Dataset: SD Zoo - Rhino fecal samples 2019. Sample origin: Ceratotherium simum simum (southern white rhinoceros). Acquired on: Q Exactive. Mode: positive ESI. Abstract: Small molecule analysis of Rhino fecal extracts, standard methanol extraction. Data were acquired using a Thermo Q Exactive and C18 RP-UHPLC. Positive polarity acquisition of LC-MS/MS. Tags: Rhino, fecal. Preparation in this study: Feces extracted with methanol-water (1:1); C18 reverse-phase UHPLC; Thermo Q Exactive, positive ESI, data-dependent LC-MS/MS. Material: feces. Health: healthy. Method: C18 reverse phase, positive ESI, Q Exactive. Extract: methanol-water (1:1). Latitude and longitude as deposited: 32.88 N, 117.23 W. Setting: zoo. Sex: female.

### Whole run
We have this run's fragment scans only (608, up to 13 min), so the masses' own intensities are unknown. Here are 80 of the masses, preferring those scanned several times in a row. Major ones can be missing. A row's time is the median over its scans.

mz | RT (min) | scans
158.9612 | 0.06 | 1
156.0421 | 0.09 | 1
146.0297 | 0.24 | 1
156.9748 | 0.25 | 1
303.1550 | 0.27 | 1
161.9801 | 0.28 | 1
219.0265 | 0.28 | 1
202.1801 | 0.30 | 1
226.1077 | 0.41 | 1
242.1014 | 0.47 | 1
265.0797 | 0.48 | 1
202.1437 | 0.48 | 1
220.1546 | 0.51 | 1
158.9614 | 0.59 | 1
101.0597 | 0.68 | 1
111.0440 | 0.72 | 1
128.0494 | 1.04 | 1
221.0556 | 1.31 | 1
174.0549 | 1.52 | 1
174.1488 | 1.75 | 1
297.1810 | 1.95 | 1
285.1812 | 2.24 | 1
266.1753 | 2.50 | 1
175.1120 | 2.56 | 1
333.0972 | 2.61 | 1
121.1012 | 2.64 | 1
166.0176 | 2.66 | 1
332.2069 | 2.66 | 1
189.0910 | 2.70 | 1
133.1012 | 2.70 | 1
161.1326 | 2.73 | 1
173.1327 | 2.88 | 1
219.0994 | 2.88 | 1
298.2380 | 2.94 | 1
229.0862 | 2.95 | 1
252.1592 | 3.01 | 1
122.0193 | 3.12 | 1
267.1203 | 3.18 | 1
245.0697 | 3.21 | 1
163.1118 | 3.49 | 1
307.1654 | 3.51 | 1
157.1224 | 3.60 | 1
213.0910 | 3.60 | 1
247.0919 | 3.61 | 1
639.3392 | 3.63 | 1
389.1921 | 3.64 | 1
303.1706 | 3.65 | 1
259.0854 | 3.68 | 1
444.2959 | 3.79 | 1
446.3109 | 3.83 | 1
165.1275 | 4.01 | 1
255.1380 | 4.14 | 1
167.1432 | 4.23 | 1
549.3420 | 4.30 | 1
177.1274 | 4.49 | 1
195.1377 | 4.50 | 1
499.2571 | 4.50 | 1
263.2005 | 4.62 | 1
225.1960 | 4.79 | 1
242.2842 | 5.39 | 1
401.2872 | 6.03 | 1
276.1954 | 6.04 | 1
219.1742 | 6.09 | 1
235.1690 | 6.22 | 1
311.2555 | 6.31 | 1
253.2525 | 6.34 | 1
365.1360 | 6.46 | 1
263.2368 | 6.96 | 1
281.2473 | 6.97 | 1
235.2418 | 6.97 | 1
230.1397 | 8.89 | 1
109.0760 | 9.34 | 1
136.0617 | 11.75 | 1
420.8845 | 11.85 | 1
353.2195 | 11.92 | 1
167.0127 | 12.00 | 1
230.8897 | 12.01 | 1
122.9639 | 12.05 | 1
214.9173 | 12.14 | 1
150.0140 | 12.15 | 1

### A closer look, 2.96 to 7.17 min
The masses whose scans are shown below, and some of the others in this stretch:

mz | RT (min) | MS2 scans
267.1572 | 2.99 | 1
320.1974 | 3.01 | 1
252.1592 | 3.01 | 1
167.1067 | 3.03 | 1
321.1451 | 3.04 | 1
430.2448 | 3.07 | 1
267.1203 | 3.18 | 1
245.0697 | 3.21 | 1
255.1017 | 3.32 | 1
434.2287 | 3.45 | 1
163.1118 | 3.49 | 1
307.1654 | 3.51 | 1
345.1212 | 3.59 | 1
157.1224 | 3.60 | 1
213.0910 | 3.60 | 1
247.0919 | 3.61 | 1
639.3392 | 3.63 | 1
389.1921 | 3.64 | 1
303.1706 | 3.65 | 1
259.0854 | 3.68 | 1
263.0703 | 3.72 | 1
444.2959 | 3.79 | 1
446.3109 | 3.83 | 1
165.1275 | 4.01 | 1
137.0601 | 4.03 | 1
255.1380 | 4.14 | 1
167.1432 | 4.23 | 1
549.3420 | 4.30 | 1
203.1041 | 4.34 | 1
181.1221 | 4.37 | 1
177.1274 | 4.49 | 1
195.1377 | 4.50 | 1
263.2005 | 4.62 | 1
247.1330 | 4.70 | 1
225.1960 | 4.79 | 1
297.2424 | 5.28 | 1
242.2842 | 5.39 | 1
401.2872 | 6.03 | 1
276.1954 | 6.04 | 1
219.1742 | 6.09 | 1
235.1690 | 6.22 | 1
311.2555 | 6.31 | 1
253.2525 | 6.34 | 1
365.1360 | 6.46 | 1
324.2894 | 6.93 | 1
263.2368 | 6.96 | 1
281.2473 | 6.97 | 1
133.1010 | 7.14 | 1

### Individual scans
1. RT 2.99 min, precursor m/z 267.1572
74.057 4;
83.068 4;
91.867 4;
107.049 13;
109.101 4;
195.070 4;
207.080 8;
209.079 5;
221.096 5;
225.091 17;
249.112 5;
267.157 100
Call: Best ion formula, uncertain: C13H24NaO4+. This ion alone may not settle the call.

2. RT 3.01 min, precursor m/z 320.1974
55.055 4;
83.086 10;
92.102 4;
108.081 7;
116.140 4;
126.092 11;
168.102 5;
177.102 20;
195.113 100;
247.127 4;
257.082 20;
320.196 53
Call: Tentative formulas, best first: C17H26N3O3+, score 0.30. Fragments with one fitting formula: 168.102 C9H14NO2+, 126.092 C7H12NO+, 108.081 C7H10N+, 83.086 C6H11+.

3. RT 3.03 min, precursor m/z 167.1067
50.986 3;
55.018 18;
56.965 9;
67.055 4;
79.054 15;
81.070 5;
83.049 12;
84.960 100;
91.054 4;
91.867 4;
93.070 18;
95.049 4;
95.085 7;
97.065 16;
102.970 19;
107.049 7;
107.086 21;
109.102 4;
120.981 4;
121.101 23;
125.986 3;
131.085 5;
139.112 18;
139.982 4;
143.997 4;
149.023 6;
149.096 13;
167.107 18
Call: The ion is C10H15O2+. Confidence 0.97.
Possible structures for C10H14O2 [M+H]+ (probability):
Camphorquinone, CC12CCC(C(=O)C1=O)C2(C)C: 0.38
other: 0.62
Peak assignments:
167.107: C10H15O2+ (precursor)
149.096: C10H13O+ loss of H2O
139.112: C9H15O+ loss of CO
131.085: C10H11+ loss of 2 H2O
121.101: C9H13+ loss of CH2O2
107.086: C8H11+ loss of C2H4O2
107.049: C7H7O+ loss of C3H8O
97.065: C6H9O+ loss of C4H6O
95.085: C7H11+ loss of C3H4O2
95.049: C6H7O+ loss of C4H8O
93.070: C7H9+ loss of C3H6O2
83.049: C5H7O+ loss of C5H8O
81.070: C6H9+ loss of C4H6O2
79.054: C6H7+ loss of C4H8O2
67.055: C5H7+
55.018: C3H3O+

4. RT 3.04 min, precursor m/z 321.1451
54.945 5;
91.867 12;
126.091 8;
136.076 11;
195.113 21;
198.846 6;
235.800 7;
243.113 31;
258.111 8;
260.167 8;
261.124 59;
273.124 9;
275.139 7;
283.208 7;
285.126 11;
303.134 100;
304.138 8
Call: Ion C16H21N2O5+, likely [M+H]+ of C16H20N2O5; structure open. Confidence 0.79.
Peak assignments:
303.134: C16H19N2O4+ loss of H2O
275.139: C15H19N2O3+ loss of CH2O2
273.124: C15H17N2O3+ loss of CH4O2
261.124: C14H17N2O3+ loss of C2H4O2
243.113: C14H15N2O2+ loss of C2H6O3
195.113: C10H15N2O2+
136.076: C8H10NO+
126.091: C7H12NO+

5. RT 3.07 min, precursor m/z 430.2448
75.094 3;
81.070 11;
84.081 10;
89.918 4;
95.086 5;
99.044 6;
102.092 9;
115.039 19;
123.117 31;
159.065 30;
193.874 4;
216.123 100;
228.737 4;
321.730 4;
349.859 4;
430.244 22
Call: Likely COC(=O)CCC(=O)OCCN1C(C)(C)CC(OC(=O)CCC(=O)OC)CC1(C)C (C21H35NO8, [M+H]+). Confidence 0.76.
Possible structures for C21H35NO8 [M+H]+ (probability):
COC(=O)CCC(=O)OCCN1C(C)(C)CC(OC(=O)CCC(=O)OC)CC1(C)C: 0.76
other: 0.24
Peak assignments:
430.244: C21H36NO8+ (precursor)
216.123: C10H18NO4+
159.065: C7H11O4+ (*CCOC(=O)CCC(=O)OC)
123.117: C9H15+
115.039: C5H7O3+ (*C(=O)CCC(=O)OC)
102.092: C5H12NO+
99.044: C5H7O2+
95.086: C7H11+
84.081: C5H10N+ tetrahydropyridinium (piperidine type)
81.070: C6H9+

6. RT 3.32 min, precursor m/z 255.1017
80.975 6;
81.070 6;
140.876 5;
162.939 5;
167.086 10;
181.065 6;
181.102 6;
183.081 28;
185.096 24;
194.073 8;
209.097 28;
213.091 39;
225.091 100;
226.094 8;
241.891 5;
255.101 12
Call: Ion C16H15O3+, likely [M+H]+ of C16H14O3; structure open. Confidence 0.92.
Peak assignments:
255.101: C16H15O3+ (precursor)
225.091: C15H13O2+ loss of CH2O
213.091: C14H13O2+ loss of C2H2O
209.097: C15H13O+ loss of CH2O2
185.096: C13H13O+ loss of C3H2O2
183.081: C13H11O+ loss of C3H4O2
181.102: C14H13+ loss of C2H2O3
181.065: C13H9O+ loss of C3H6O2
167.086: C13H11+ loss of C3H4O3
81.070: C6H9+

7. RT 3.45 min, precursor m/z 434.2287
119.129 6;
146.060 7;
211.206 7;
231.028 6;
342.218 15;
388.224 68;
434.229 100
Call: Tentative formulas, best first: C22H32N3O6+, score 0.88. If right, neutral C22H31N3O6, [M+H]+. If C22H32N3O6+: assigned ions: 388.224 C21H30N3O4+, 342.218 C20H28N3O2+, 211.206 C14H27O+, 146.060 C9H8NO+. Precursor loses CH2O2 to 388.224.

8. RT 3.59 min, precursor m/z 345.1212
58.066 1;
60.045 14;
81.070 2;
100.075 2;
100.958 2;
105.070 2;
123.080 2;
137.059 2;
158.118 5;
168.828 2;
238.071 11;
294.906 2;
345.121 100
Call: The ion is C16H22KN2O4+. This ion alone may not settle the call. Confidence 0.91.
Peak assignments:
345.121: C16H22KN2O4+ (precursor)
158.118: C8H16NO2+
123.080: C8H11O+
105.070: C8H9+
100.075: C5H10NO+
81.070: C6H9+
60.045: C2H6NO+
58.066: C3H8N+

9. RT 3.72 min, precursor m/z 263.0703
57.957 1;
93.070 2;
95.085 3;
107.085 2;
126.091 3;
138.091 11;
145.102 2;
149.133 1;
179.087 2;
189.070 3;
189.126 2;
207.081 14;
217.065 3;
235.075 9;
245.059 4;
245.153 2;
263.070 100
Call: The ion is C17H11O3+. Confidence 1.00.
Peak assignments:
263.070: C17H11O3+ (precursor)
245.059: C17H9O2+ loss of H2O
235.075: C16H11O2+ loss of CO
217.065: C16H9O+ loss of CH2O2
207.081: C15H11O+ loss of C2O2
189.070: C15H9+ loss of C2H2O3
179.087: C14H11+ loss of C3O3

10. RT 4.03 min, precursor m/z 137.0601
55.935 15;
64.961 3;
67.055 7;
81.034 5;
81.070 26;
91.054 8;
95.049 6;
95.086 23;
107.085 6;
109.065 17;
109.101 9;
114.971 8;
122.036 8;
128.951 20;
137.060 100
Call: The ion is C8H9O2+.

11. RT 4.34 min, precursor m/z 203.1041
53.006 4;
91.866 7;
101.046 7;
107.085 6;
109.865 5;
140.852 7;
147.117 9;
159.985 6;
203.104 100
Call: Best ion formula, uncertain: C11H16NaO2+. This scan alone may not settle the call.

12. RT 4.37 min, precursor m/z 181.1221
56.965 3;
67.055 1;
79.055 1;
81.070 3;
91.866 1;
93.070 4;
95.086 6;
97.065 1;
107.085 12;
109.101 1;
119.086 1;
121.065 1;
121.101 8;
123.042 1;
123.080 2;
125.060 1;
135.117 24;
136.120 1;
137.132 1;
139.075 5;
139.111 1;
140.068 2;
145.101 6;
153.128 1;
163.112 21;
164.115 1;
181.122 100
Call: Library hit: Dihydroactinidiolide; C11H16O2; [M+H]+; CC1(C)CCCC2(C)OC(=O)C=C12.
Peak assignments:
181.122: C11H17O2+ (precursor)
163.112: C11H15O+ loss of H2O
153.128: C10H17O+ loss of CO
145.101: C11H13+ loss of 2 H2O
139.075: C8H11O2+ loss of C3H6
137.132: C10H17+ loss of CO2
135.117: C10H15+ loss of CH2O2
125.060: C7H9O2+ loss of C4H8
123.080: C8H11O+ loss of C3H6O
121.101: C9H13+ loss of C2H4O2
121.065: C8H9O+ loss of C3H8O
119.086: C9H11+ loss of C2H6O2
109.101: C8H13+ loss of C3H4O2
107.085: C8H11+ loss of C3H6O2
97.065: C6H9O+ loss of C5H8O
95.086: C7H11+ loss of C4H6O2
93.070: C7H9+ loss of C4H8O2
81.070: C6H9+
79.055: C6H7+
67.055: C5H7+

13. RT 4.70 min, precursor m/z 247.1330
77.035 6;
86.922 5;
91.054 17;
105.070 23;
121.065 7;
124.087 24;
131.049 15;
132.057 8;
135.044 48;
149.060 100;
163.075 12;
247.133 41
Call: The ion is C15H19O3+. Confidence 1.00.
Peak assignments:
247.133: C15H19O3+ (precursor)
163.075: C10H11O2+ loss of C5H8O
149.060: C9H9O2+ loss of C6H10O
135.044: C8H7O2+
131.049: C9H7O+
121.065: C8H9O+
105.070: C8H9+
91.054: C7H7+

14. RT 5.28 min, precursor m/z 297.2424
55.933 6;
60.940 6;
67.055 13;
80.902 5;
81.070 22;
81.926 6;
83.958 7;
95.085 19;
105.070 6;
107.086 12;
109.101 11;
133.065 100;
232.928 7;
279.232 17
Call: The ion is C18H33O3+. Confidence 1.00.
Peak assignments:
279.232: C18H31O2+ loss of H2O
133.065: C9H9O+
109.101: C8H13+
107.086: C8H11+
105.070: C8H9+
95.085: C7H11+
81.070: C6H9+
67.055: C5H7+

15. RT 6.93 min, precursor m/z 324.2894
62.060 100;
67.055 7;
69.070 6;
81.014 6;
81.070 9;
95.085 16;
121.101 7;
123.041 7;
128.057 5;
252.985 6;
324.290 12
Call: Lipid: NAE 18:2 (C20H37NO2, [M+H]+).
Peak assignments:
324.290: C20H38NO2+ (precursor)
121.101: C9H13+
95.085: C7H11+
81.070: C6H9+
69.070: C5H9+
67.055: C5H7+
62.060: C2H8NO+

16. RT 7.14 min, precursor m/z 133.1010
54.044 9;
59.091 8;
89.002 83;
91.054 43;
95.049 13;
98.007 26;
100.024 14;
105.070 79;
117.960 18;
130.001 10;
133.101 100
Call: The ion is C10H13+.

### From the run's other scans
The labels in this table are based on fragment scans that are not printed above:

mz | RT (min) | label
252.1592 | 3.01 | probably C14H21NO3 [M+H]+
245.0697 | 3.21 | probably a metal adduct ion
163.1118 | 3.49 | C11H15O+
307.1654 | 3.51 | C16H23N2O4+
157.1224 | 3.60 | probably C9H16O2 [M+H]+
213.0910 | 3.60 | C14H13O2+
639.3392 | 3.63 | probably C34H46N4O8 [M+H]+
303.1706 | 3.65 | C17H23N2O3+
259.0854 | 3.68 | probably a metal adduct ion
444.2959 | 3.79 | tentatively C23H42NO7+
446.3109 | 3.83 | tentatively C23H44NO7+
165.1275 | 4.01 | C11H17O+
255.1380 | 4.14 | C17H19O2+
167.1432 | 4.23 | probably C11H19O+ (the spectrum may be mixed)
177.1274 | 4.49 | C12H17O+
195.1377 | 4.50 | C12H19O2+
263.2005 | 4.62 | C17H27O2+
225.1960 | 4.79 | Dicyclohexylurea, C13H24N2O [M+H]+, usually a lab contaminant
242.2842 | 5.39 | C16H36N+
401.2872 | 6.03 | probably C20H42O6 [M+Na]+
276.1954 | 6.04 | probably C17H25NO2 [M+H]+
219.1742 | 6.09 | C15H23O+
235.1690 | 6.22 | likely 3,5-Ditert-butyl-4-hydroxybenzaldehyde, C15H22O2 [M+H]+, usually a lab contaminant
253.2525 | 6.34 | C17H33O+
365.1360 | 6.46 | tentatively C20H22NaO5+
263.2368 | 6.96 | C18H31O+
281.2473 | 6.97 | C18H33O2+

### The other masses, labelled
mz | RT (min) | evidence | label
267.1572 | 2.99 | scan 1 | tentatively C13H24NaO4+
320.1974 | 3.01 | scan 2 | unlabelled
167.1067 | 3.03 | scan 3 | C10H15O2+
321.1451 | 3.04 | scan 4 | probably C16H20N2O5 [M+H]+
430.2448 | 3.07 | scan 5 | likely COC(=O)CCC(=O)OCCN1C(C)(C)CC(OC(=O)CCC(=O)OC)CC1(C)C, C21H35NO8 [M+H]+, usually a lab contaminant
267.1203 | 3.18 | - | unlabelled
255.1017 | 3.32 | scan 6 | probably C16H14O3 [M+H]+
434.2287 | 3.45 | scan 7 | unlabelled
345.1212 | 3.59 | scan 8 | probably C16H22KN2O4+
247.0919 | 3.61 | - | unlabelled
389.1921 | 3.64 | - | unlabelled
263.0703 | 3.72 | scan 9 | C17H11O3+
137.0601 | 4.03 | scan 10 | probably C8H9O2+
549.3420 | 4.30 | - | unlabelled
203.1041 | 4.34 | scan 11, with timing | probably [M+Na]+ of the molecule that gives 181.1221 (putatively Dihydroactinidiolide)
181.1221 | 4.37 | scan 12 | putatively Dihydroactinidiolide, C11H16O2 [M+H]+
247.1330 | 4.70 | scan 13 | C15H19O3+
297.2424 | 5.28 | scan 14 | C18H33O3+
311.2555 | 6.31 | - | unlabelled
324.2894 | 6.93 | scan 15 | NAE 18:2, C20H37NO2 [M+H]+
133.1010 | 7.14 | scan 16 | probably C10H13+

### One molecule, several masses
- At 4.37 min, 2 masses probably come from one molecule, putatively Dihydroactinidiolide (C11H16O2): 181.1221 [M+H]+ and 203.1041 [M+Na]+.